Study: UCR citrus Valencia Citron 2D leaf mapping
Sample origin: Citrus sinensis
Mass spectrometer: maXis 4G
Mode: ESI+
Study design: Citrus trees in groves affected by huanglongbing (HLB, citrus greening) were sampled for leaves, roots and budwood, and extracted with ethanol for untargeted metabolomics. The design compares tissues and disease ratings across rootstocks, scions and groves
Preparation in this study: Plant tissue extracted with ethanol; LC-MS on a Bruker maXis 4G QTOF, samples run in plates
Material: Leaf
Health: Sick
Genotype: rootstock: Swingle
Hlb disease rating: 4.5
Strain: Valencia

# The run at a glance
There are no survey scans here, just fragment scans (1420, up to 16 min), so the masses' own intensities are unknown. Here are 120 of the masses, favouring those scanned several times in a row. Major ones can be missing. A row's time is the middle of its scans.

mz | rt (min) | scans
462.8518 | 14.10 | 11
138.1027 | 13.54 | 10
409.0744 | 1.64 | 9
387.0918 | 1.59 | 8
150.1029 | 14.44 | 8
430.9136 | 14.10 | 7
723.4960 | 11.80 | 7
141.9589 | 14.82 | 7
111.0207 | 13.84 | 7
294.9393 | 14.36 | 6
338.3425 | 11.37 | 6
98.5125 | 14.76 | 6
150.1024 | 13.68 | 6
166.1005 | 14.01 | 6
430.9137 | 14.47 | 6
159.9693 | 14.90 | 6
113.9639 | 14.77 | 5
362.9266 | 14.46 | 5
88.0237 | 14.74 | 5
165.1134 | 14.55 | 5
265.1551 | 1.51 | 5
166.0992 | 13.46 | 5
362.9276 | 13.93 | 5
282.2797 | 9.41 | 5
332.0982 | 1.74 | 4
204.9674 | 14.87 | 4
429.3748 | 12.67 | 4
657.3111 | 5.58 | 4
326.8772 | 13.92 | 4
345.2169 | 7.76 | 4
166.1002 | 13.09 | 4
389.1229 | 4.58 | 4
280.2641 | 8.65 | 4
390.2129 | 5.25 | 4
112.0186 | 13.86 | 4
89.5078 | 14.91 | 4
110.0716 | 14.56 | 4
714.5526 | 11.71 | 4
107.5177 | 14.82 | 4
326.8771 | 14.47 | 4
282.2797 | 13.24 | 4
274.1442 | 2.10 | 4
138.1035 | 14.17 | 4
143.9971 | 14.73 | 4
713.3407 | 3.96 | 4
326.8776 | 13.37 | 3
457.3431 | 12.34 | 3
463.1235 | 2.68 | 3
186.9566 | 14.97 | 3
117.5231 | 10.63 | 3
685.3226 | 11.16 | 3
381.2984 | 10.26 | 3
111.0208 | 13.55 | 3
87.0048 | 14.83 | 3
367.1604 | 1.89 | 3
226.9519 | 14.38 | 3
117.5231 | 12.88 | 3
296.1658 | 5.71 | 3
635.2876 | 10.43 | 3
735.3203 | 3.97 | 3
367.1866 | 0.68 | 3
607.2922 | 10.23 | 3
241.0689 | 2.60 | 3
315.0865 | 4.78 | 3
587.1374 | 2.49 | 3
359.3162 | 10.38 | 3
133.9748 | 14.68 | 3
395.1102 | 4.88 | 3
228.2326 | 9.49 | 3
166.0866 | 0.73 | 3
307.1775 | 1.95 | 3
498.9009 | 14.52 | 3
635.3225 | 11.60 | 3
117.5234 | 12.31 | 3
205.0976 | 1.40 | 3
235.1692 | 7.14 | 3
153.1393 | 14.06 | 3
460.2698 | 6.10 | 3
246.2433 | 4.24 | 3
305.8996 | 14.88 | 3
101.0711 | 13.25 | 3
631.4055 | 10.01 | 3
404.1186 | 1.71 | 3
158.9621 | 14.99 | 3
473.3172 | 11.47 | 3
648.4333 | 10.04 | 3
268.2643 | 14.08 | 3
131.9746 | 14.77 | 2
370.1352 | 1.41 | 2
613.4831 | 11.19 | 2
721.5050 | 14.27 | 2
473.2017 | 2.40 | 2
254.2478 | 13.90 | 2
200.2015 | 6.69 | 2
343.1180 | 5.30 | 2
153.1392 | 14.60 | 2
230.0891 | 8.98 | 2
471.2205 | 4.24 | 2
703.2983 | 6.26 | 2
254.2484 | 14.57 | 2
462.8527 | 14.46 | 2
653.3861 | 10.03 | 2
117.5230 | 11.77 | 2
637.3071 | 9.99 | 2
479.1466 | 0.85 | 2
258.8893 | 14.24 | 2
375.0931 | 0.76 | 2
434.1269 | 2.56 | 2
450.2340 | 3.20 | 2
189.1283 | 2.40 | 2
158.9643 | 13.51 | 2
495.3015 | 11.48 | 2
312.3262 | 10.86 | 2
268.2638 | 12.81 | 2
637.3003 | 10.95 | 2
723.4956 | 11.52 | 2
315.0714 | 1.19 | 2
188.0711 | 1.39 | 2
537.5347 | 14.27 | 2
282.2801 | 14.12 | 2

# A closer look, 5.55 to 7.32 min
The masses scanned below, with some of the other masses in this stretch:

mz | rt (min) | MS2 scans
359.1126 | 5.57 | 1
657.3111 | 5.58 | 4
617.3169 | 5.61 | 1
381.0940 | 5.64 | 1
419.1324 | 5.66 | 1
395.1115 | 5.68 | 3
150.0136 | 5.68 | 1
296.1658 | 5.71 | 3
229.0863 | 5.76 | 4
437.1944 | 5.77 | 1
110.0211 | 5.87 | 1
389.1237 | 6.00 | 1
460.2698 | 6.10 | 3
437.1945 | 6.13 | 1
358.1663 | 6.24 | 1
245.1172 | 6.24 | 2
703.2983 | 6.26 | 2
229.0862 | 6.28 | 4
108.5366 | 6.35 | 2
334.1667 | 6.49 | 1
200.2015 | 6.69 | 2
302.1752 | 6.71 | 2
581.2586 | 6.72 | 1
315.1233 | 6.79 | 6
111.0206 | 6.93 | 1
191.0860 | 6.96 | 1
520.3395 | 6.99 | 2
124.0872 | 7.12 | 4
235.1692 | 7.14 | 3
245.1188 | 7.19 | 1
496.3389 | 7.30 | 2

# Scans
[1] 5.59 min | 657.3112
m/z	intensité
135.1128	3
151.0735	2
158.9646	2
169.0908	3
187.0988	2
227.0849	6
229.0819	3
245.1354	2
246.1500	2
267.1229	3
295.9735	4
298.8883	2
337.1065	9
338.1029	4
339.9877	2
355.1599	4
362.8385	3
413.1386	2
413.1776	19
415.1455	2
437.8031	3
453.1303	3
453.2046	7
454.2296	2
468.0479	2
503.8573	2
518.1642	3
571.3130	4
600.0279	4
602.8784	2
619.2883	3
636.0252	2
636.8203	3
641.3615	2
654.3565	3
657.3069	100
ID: Precursor loses C3H2O3 to 571.3130, C8H13NO5 to 454.2296.

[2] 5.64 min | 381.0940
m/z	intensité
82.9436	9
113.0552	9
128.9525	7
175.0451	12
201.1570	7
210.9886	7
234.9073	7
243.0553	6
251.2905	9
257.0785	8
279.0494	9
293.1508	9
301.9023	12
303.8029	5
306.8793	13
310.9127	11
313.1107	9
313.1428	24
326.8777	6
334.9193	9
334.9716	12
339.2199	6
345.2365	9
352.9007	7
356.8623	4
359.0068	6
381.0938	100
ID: Tentative composition C19H18NaO7+. A better scan would help confirm this.

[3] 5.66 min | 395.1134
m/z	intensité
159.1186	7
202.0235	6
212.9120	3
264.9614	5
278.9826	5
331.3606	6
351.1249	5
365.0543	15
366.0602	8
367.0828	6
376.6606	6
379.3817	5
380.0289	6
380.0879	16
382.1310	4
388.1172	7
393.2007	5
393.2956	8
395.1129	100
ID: The ion is C20H20NaO7+. A better scan would help confirm this.

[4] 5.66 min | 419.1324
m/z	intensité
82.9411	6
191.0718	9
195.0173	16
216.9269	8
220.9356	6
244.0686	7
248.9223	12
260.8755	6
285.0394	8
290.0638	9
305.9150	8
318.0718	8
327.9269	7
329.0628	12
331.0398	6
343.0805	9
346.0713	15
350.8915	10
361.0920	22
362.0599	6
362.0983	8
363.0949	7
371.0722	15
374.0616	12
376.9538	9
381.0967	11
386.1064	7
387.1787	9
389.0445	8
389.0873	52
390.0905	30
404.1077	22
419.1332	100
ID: Likely formula C21H22O9 ([M+H]+, ion C21H23O9+). Confidence 1.00.
Peaks: 419.1332 = precursor | 389.0873 = C19H17O9+ (loss of C2H6) | 361.0920 = C18H17O8+ (loss of C3H6O) | 343.0805 = C18H15O7+ (loss of C3H8O2) | 329.0628 = C17H13O7+ (loss of C4H10O2) | 285.0394 = C15H9O6+ (loss of C6H14O3) | 191.0718 = C11H11O3+
Chance of each structure for C21H22O9 [M+H]+: COc1ccc(-c2oc3c(OC)c(OC)c(OC)c(O)c3c(=O)c2OC)cc1OC 15% | 7-Hydroxy-3,3',4',5,6,8-hexamethoxyflavone, COc1ccc(-c2oc3c(OC)c(O)c(OC)c(OC)c3c(=O)c2OC)cc1OC 4% | Natsudaidain, COc1ccc(-c2oc3c(OC)c(OC)c(OC)c(OC)c3c(=O)c2O)cc1OC 4% | 8-Hydroxy-3,5,7,3',4',5'-hexamethoxyflavone, COc1cc(-c2oc3c(O)c(OC)cc(OC)c3c(=O)c2OC)cc(OC)c1OC 3% | not listed 74%

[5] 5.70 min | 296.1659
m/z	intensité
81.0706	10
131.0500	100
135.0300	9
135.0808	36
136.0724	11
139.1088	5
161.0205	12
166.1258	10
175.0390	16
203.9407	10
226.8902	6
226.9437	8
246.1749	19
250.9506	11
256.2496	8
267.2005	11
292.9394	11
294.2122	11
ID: Formula candidates: C19H22NO2+ 0.59. The first would be C19H21NO2 as [M+H]+. Under C19H22NO2+: fragments: 135.0808 C9H11O+, 131.0500 C9H7O+, 81.0706 C6H9+.

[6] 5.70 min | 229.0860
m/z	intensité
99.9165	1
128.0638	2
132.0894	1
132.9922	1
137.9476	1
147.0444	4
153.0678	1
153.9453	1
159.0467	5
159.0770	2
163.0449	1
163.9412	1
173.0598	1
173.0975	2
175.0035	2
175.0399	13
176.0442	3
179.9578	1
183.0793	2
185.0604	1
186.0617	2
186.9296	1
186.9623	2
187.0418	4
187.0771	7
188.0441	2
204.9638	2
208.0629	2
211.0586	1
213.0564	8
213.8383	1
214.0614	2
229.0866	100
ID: The ion is C14H13O3+.

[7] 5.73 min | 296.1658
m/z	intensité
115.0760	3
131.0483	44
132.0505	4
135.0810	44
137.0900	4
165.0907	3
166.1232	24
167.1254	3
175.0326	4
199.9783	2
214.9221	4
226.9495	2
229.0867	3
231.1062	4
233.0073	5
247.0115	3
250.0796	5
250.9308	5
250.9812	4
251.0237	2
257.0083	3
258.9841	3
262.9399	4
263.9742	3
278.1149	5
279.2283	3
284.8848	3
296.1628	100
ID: Likely formula C19H21NO2 ([M+H]+, ion C19H22NO2+). A better scan would help confirm this. Confidence 0.85.
Peaks: 296.1628 = precursor | 166.1232 = C10H16NO+ (loss of C9H6O) | 165.0907 = C10H13O2+ (loss of C9H9N) | 135.0810 = C9H11O+ (loss of C10H11NO) | 131.0483 = C9H7O+ (loss of C10H15NO) | 115.0760 = C6H11O2+ (loss of C13H11N)
Chance of each structure for C19H21NO2 [M+H]+: Herclavine, COc1ccc(CCN(C)C(=O)C=Cc2ccccc2)cc1 34% | CC(NC(=O)C=Cc1ccccc1)=C1C(=O)CC2C1C2(C)C 5% | not listed 61%

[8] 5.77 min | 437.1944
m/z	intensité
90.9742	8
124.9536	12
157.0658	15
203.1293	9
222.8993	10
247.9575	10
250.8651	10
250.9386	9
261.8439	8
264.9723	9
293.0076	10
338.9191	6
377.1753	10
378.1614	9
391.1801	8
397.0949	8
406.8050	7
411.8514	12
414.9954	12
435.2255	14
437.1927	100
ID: Tentative composition C24H30NaO6+. Another ion of the same compound would help confirm this.

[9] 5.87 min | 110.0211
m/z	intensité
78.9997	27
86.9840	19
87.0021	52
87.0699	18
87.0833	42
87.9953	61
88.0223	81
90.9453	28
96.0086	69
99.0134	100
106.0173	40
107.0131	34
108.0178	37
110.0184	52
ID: No annotation.

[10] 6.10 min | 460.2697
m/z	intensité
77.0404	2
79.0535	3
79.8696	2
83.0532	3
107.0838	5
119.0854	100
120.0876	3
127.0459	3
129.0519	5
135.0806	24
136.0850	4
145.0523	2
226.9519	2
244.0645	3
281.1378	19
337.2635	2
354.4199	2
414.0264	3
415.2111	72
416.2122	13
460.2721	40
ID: Tentative composition C26H38NO6+. Confidence 0.59.
Peaks: 460.2721 = precursor | 415.2111 = C24H31O6+ (loss of C2H7N) | 281.1378 = C15H21O5+ (loss of C11H17NO) | 135.0806 = C9H11O+ | 119.0854 = C9H11+

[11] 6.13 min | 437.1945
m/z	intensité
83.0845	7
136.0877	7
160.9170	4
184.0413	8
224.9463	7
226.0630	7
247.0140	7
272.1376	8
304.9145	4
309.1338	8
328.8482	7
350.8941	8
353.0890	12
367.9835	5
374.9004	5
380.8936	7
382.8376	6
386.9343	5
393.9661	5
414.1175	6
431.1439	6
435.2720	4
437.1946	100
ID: Tentative composition C24H30NaO6+. Another ion of the same compound would help confirm this.

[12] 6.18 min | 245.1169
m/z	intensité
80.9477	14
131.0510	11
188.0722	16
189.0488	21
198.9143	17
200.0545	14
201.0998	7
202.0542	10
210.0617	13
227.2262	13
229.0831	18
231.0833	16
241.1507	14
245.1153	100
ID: Tentative composition C15H17O3+. Much of the strong signal is not assigned to this ion.

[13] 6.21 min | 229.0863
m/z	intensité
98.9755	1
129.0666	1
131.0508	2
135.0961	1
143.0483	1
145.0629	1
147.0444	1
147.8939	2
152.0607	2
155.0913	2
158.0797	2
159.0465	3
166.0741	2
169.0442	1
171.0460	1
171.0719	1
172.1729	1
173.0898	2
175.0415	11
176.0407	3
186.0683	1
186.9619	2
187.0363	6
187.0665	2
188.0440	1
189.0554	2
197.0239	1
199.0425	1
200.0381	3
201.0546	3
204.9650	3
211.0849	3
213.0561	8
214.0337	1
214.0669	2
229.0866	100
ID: The ion is C14H13O3+.

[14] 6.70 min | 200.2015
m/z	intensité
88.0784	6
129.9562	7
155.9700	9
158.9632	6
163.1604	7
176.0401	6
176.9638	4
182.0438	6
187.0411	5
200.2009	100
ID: Tentative composition C12H26NO+. A better scan would help confirm this.

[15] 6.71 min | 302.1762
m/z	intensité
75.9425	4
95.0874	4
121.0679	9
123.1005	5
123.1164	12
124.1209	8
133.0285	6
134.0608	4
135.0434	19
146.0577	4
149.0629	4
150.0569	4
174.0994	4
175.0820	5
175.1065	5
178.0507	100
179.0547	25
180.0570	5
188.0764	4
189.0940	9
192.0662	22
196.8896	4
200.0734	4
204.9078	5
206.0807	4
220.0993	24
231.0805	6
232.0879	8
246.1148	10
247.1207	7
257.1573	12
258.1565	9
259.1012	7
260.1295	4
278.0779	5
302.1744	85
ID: Likely formula C18H23NO3 ([M+H]+, ion C18H24NO3+). A better scan would help confirm this. Confidence 0.78.
Peaks: 302.1744 = precursor | 260.1295 = C15H18NO3+ (loss of C3H6) | 206.0807 = C11H12NO3+ (loss of C7H12) | 192.0662 = C10H10NO3+ (loss of C8H14) | 178.0507 = C9H8NO3+ (loss of C9H16) | 135.0434 = C8H7O2+ (loss of C10H17NO) | 134.0608 = C8H8NO+ (loss of C10H16O2) | 133.0285 = C8H5O2+ (loss of C10H19NO) | 123.1164 = C9H15+ (loss of C9H9NO3)

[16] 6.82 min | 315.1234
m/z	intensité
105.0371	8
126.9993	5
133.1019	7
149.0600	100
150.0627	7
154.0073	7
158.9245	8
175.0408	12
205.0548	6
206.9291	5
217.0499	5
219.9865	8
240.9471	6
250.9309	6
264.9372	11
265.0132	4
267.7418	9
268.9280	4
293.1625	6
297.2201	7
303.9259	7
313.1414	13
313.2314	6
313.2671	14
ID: [M+H]+ of C18H18O5; a weak lead is Diethylene glycol dibenzoate, O=C(OCCOCCOC(=O)c1ccccc1)c1ccccc1 or something close to it. A better scan would help confirm this. Confidence 0.55.
Peaks: 217.0499 = C12H9O4+ (loss of C6H10O) | 149.0600 = C9H9O2+ (loss of C9H10O3) | 133.1019 = C10H13+ (loss of C8H6O5)
Chance of each structure for C18H18O5 [M+H]+: Diethylene glycol dibenzoate, O=C(OCCOCCOC(=O)c1ccccc1)c1ccccc1 31% | not listed 69%

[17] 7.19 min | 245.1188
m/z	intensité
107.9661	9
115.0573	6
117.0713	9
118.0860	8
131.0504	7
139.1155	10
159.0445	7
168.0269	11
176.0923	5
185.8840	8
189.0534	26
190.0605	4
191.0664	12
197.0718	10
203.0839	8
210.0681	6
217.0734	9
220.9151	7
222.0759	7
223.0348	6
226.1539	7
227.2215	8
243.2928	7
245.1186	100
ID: The ion is C15H17O3+. A better scan would help confirm this.

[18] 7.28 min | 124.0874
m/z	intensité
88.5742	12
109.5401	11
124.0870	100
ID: Tentative composition C6H10N3+. A better scan would help confirm this.

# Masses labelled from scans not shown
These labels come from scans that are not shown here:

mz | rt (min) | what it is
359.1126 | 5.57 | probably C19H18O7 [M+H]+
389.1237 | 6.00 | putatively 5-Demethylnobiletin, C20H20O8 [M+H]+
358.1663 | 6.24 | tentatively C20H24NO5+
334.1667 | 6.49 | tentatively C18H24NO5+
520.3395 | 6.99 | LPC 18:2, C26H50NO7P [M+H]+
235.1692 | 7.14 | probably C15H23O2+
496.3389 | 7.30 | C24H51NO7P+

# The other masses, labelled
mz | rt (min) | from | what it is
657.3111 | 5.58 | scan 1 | unassigned
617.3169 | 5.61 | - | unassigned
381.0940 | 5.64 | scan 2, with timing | probably [M+Na]+ of the molecule that gives 359.1126 (C19H18O7)
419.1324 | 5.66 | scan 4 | probably C21H22O9 [M+H]+
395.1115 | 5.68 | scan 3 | probably C20H20NaO7+
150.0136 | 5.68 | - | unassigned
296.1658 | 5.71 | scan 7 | probably C19H21NO2 [M+H]+
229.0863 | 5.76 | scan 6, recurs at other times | probably C14H13O3+ (perhaps background, or a peak's tail)
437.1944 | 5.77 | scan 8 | tentatively C24H30NaO6+
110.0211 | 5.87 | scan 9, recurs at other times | unassigned (perhaps background, or a peak's tail)
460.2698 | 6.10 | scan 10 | tentatively C26H38NO6+
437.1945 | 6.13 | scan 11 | tentatively C24H30NaO6+
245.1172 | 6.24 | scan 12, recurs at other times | tentatively C15H17O3+ (the spectrum may be mixed) (perhaps background, or a peak's tail)
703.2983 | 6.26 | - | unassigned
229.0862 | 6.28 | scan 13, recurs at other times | probably C14H13O3+ (perhaps background, or a peak's tail)
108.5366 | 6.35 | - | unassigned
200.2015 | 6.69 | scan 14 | tentatively C12H26NO+
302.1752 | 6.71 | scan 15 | probably C18H23NO3 [M+H]+
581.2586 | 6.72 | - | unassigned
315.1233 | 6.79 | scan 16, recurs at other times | tentatively Diethylene glycol dibenzoate or an isomer, C18H18O5 [M+H]+, usually a lab contaminant (perhaps background, or a peak's tail)
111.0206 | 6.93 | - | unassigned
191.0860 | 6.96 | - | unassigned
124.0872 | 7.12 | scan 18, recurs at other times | tentatively C6H10N3+ (perhaps background, or a peak's tail)
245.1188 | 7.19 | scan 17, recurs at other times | probably C15H17O3+ (perhaps background, or a peak's tail)

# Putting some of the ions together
- At 5.57 min, 2 masses probably come from one molecule, C19H18O7: 359.1126 [M+H]+ and 381.0940 [M+Na]+.